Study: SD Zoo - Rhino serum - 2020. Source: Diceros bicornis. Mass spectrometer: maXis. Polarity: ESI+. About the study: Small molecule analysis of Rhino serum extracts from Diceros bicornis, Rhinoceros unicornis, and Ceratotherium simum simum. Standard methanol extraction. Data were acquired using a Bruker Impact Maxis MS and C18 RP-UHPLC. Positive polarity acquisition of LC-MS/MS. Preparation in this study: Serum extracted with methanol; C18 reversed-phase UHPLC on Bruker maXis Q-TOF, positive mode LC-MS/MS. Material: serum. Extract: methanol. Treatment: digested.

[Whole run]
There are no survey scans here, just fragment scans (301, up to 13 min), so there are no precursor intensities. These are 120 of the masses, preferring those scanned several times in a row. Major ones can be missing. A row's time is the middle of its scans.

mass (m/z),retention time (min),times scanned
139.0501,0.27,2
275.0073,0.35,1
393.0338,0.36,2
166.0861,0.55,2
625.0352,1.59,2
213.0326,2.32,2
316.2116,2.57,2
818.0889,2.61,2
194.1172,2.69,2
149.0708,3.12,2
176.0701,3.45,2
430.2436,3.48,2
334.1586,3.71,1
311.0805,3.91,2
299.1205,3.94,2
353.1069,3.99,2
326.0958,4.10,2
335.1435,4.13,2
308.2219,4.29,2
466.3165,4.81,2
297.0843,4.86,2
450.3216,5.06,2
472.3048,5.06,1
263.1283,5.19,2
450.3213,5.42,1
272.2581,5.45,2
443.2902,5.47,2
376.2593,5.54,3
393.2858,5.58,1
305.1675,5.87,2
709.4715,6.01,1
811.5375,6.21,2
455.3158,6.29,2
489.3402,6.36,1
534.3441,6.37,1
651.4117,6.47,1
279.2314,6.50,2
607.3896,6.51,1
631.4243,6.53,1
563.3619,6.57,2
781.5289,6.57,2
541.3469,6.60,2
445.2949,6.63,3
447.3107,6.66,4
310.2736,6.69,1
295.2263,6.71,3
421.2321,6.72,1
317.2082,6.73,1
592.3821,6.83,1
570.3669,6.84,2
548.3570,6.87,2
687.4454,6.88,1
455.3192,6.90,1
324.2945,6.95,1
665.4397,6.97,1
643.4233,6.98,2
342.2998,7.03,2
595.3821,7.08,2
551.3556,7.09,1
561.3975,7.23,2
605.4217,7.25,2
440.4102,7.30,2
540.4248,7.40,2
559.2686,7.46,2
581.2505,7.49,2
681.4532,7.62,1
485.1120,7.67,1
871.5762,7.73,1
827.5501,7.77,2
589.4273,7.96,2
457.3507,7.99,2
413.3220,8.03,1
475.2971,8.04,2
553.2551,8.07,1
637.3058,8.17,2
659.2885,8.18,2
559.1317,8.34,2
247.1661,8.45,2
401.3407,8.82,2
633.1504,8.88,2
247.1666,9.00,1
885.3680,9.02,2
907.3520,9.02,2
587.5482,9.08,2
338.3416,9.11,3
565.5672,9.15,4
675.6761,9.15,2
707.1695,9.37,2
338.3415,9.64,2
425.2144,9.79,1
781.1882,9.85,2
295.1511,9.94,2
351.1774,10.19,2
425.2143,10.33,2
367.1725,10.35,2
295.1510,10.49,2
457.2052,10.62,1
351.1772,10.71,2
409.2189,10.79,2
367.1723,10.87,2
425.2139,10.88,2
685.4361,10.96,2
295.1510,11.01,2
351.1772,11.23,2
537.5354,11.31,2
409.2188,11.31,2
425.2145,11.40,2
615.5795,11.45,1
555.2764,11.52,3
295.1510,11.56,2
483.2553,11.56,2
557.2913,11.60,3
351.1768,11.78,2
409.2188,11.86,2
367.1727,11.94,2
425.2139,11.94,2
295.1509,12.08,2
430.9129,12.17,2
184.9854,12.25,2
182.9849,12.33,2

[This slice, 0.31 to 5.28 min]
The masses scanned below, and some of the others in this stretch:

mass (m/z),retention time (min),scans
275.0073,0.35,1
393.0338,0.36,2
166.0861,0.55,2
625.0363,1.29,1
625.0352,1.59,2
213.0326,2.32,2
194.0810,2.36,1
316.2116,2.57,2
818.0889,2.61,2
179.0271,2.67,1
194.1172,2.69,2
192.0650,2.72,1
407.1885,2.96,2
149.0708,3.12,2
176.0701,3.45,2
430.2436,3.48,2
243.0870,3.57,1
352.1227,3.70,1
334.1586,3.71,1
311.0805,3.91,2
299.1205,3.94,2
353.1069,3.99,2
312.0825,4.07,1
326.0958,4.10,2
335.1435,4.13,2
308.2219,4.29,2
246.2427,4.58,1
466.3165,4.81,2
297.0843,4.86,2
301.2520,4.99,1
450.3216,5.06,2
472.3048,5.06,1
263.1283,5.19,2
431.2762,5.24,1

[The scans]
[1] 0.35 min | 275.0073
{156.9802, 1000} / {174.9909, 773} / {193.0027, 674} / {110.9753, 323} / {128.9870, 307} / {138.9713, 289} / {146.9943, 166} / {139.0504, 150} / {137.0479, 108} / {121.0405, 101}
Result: Reads as metal adduct ion. (p = 0.84)

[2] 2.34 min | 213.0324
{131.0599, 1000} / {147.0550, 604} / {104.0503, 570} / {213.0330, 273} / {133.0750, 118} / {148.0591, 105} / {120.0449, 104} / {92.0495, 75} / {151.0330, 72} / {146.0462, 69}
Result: Best ion formula, uncertain: C8H9N2O3S+. The call may need more than this one scan. (p = 0.68).
Candidates for C8H8N2O3S [M+H]+, with the chance of each:
13% 6-methyl-1H-benzimidazole-2-sulfonic acid, Cc1ccc2nc(S(=O)(=O)O)[nH]c2c1
4% 4-methyl-1H-benzimidazole-2-sulfonic acid, Cc1cccc2[nH]c(S(=O)(=O)O)nc12
83% other
Annotated peaks:
92.0495 C6H6N+
104.0503 C7H6N+
120.0449 C7H6NO+ (loss of CH3NO2S)
131.0599 C8H7N2+ (loss of H2O3S)
133.0750 C8H9N2+ (loss of SO3)
147.0550 C8H7N2O+ (loss of H2O2S)
151.0330 C7H7N2S+ (loss of CH2O3)
213.0330 C8H9N2O3S+ precursor

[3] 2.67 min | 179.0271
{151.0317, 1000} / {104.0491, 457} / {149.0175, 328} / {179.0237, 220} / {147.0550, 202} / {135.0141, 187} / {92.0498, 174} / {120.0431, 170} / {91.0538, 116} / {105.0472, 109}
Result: Best ion formula, uncertain: C8H7N2OS+. (p = 0.59).
Annotated peaks:
91.0538 C7H7+ (loss of CN2OS)
92.0498 C6H6N+ (loss of C2HNOS)
104.0491 C7H6N+ (loss of CHNOS)
135.0141 C7H5NS+•
147.0550 C8H7N2O+ (loss of S)
149.0175 C7H5N2S+ (loss of CH2O)
151.0317 C7H7N2S+ (loss of CO)

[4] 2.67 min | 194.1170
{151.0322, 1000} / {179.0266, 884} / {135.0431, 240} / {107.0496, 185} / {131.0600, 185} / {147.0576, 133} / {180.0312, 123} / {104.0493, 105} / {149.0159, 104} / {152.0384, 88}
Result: Best ion formula, uncertain: C11H16NO2+. Much of the strong signal is not assigned to this ion.

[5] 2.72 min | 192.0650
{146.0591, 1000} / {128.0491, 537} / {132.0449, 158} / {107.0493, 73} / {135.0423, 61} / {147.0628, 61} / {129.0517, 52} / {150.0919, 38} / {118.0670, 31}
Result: Tentatively (2-oxo-2,3-dihydro-1H-indol-3-yl)acetic acid, O=C(O)CC1C(O)=Nc2ccccc21 (C10H9NO3, [M+H]+). This scan alone may not settle the call. (p = 0.58).
Candidates for C10H9NO3 [M+H]+, with the chance of each:
58% (2-oxo-2,3-dihydro-1H-indol-3-yl)acetic acid, O=C(O)CC1C(O)=Nc2ccccc21
8% 3-(2-hydroxyacetyl)-1,3-dihydroindol-2-one, O=C(CO)C1C(=O)Nc2ccccc21
34% other
Annotated peaks:
107.0493 C7H7O+ (loss of C3H3NO2)
128.0491 C9H6N+ (loss of CH2O2 + H2O)
132.0449 C8H6NO+ (loss of C2H4O2)
146.0591 C9H8NO+ (loss of CH2O2)

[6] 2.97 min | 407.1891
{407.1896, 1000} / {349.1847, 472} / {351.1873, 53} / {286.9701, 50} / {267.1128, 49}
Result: Best ion formula, uncertain: C16H32NaO10+. This scan alone may not settle the call. (p = 0.81).
Annotated peaks:
349.1847 C16H29O8+
407.1896 C16H32NaO10+ precursor

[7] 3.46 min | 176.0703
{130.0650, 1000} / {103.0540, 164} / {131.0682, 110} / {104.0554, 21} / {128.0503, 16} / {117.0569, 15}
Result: [M+H]+ of C10H9NO2, probably Indole-3-acetic acid, O=C(O)Cc1c[nH]c2ccccc12. (p = 0.71). Likely class: Indoles and derivatives.
Candidates for C10H9NO2 [M+H]+, with the chance of each:
71% Indole-3-acetic acid, O=C(O)Cc1c[nH]c2ccccc12
29% other
Annotated peaks:
103.0540 C8H7+ (loss of C2H3NO2)
130.0650 C9H8N+ indolylmethyl (quinolinium)

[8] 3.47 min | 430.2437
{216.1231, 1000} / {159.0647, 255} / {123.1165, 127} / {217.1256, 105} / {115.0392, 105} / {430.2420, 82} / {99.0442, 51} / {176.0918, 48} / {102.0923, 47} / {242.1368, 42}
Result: [M+H]+ of C21H35NO8, probably COC(=O)CCC(=O)OCCN1C(C)(C)CC(OC(=O)CCC(=O)OC)CC1(C)C. (p = 0.78). Likely class: Carboxylic acids and derivatives.
Candidates for C21H35NO8 [M+H]+, with the chance of each:
78% COC(=O)CCC(=O)OCCN1C(C)(C)CC(OC(=O)CCC(=O)OC)CC1(C)C
22% other
Annotated peaks:
99.0442 C5H7O2+
115.0392 C5H7O3+ from *C(=O)CCC(=O)OC
123.1165 C9H15+
159.0647 C7H11O4+ from *CCOC(=O)CCC(=O)OC
176.0918 C7H14NO4+
216.1231 C10H18NO4+
430.2420 C21H36NO8+ precursor

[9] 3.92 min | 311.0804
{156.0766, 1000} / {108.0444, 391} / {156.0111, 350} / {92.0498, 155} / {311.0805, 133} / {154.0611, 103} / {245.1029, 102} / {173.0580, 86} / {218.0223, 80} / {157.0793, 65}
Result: [M+H]+ of C12H14N4O4S, probably Sulfadimethoxine, COc1cc(NS(=O)(=O)c2ccc(N)cc2)nc(OC)n1. (p = 0.79).
Candidates for C12H14N4O4S [M+H]+, with the chance of each:
79% Sulfadimethoxine, COc1cc(NS(=O)(=O)c2ccc(N)cc2)nc(OC)n1
9% sulphamoprine, COc1cc(OC)nc(NS(=O)(=O)c2ccc(N)cc2)n1
5% Sulfadoxine, COc1ncnc(NS(=O)(=O)c2ccc(N)cc2)c1OC
7% other
Annotated peaks:
92.0498 C6H6N+ from *c1ccc(N)cc1
108.0444 C6H6NO+
154.0611 C6H8N3O2+ from *Nc1cc(OC)nc(OC)n1
156.0111 C6H6NO2S+ from *S(=O)(=O)c1ccc(N)cc1
156.0766 C6H10N3O2+ from *Nc1cc(OC)nc(OC)n1
218.0223 C6H8N3O4S+ from *S(=O)(=O)Nc1cc(OC)nc(OC)n1
245.1029 C12H13N4O2+ (loss of H2O2S)
311.0805 C12H15N4O4S+ precursor

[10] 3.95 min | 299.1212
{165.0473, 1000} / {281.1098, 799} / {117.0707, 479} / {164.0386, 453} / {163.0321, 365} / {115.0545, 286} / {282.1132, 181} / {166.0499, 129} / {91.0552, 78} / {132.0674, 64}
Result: Tentatively Cc1ccc2nc(SCC(C)(O)c3ccccc3)[nH]c2c1 (C17H18N2OS, [M+H]+). (p = 0.64). Likely class: Benzimidazoles.
Candidates for C17H18N2OS [M+H]+, with the chance of each:
64% Cc1ccc2nc(SCC(C)(O)c3ccccc3)[nH]c2c1
36% other
Annotated peaks:
91.0552 C7H7+
115.0545 C9H7+
117.0707 C9H9+
163.0321 C8H7N2S+
165.0473 C8H9N2S+
281.1098 C17H17N2S+ (loss of H2O)

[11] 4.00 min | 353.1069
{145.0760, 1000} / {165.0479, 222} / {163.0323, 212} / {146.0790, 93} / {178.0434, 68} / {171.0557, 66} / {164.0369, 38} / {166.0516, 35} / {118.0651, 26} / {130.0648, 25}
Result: Best ion formula, uncertain: C18H17N4O2S+. (p = 0.73).
Annotated peaks:
145.0760 C9H9N2+
163.0323 C8H7N2S+
165.0479 C8H9N2S+
171.0557 C10H7N2O+
178.0434 C8H8N3S+

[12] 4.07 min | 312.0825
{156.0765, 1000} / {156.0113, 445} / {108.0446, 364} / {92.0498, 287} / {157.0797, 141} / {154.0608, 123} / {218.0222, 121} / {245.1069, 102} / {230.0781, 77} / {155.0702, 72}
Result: Low-mass fragments fit 156.0765 C6H10N3O2+, 155.0702 C8H11O3+, 154.0608 C6H8N3O2+, 108.0446 C6H6NO+, 92.0498 C6H6N+. Tentative formulas, best first: C13H18N3O2S2+, score 0.12.

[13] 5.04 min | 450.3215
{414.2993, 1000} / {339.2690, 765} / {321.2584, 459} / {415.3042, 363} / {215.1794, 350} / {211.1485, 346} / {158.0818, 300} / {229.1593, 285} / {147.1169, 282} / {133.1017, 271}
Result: C26H43NO5, seen as [M+H]+. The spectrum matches glycodeoxycholic acid, CC(CCC(=O)NCC(=O)O)C1CCC2C3CCC4CC(O)CCC4(C)C3CC(O)C12C (MSI level 2).
Annotated peaks:
133.1017 C10H13+
147.1169 C11H15+
158.0818 C7H12NO3+ from *C(C)CCC(=O)NCC(=O)O
211.1485 C16H19+
215.1794 C16H23+
229.1593 C16H21O+
321.2584 C24H33+
339.2690 C24H35O+
414.2993 C26H40NO3+ (loss of 2 H2O)

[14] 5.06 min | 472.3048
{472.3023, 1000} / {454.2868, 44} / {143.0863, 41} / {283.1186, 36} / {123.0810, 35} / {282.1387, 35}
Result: Comes out with scan 13, and together they fit one molecule, C26H43NO5, as [M+H]+ there and [M+Na]+ here. The ion is then C26H43NNaO5+.
Annotated peaks:
123.0810 C8H11O+
143.0863 C11H11+
472.3023 C26H43NNaO5+ precursor

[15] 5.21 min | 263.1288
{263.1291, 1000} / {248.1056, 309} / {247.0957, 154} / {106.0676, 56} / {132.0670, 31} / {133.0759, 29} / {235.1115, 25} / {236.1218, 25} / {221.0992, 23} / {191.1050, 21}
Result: Not annotated.

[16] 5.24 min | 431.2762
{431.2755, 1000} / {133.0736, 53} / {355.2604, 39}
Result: Best ion formula, uncertain: C24H40NaO5+. This scan alone may not settle the call.

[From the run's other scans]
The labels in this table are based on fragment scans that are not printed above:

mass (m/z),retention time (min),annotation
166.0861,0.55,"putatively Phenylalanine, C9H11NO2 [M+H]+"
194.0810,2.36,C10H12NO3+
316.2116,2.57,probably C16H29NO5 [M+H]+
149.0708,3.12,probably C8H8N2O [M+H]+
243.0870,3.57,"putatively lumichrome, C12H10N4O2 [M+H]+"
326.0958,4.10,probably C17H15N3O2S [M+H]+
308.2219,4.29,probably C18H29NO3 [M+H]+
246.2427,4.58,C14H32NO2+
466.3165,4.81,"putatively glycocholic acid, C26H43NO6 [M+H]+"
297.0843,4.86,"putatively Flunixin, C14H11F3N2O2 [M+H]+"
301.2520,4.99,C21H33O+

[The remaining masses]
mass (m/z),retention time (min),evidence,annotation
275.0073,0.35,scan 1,probably a metal adduct ion
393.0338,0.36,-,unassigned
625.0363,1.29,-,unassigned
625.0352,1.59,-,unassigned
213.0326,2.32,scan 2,tentatively C8H9N2O3S+
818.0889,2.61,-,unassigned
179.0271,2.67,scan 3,tentatively C8H7N2OS+
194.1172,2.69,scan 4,tentatively C11H16NO2+ (the spectrum may be mixed)
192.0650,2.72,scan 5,"tentatively (2-oxo-2,3-dihydro-1H-indol-3-yl)acetic acid, C10H9NO3 [M+H]+"
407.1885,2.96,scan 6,tentatively C16H32NaO10+
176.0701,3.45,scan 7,"likely Indole-3-acetic acid, C10H9NO2 [M+H]+"
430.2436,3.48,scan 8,"likely COC(=O)CCC(=O)OCCN1C(C)(C)CC(OC(=O)CCC(=O)OC)CC1(C)C, C21H35NO8 [M+H]+, usually a lab contaminant"
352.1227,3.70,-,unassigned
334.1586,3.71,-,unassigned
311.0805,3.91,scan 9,"likely Sulfadimethoxine, C12H14N4O4S [M+H]+, often an added standard"
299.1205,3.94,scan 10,"tentatively Cc1ccc2nc(SCC(C)(O)c3ccccc3)[nH]c2c1, C17H18N2OS [M+H]+"
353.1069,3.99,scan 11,tentatively C18H17N4O2S+
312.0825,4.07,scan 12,unassigned
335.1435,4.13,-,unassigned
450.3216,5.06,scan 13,"putatively glycodeoxycholic acid, C26H43NO5 [M+H]+"
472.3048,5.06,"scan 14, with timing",probably [M+Na]+ of the molecule that gives 450.3216 (putatively glycodeoxycholic acid)
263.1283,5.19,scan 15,unassigned
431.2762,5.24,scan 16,tentatively C24H40NaO5+

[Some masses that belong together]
- At 5.06 min, 2 masses probably come from one molecule, putatively glycodeoxycholic acid (C26H43NO5): 450.3216 [M+H]+ and 472.3048 [M+Na]+.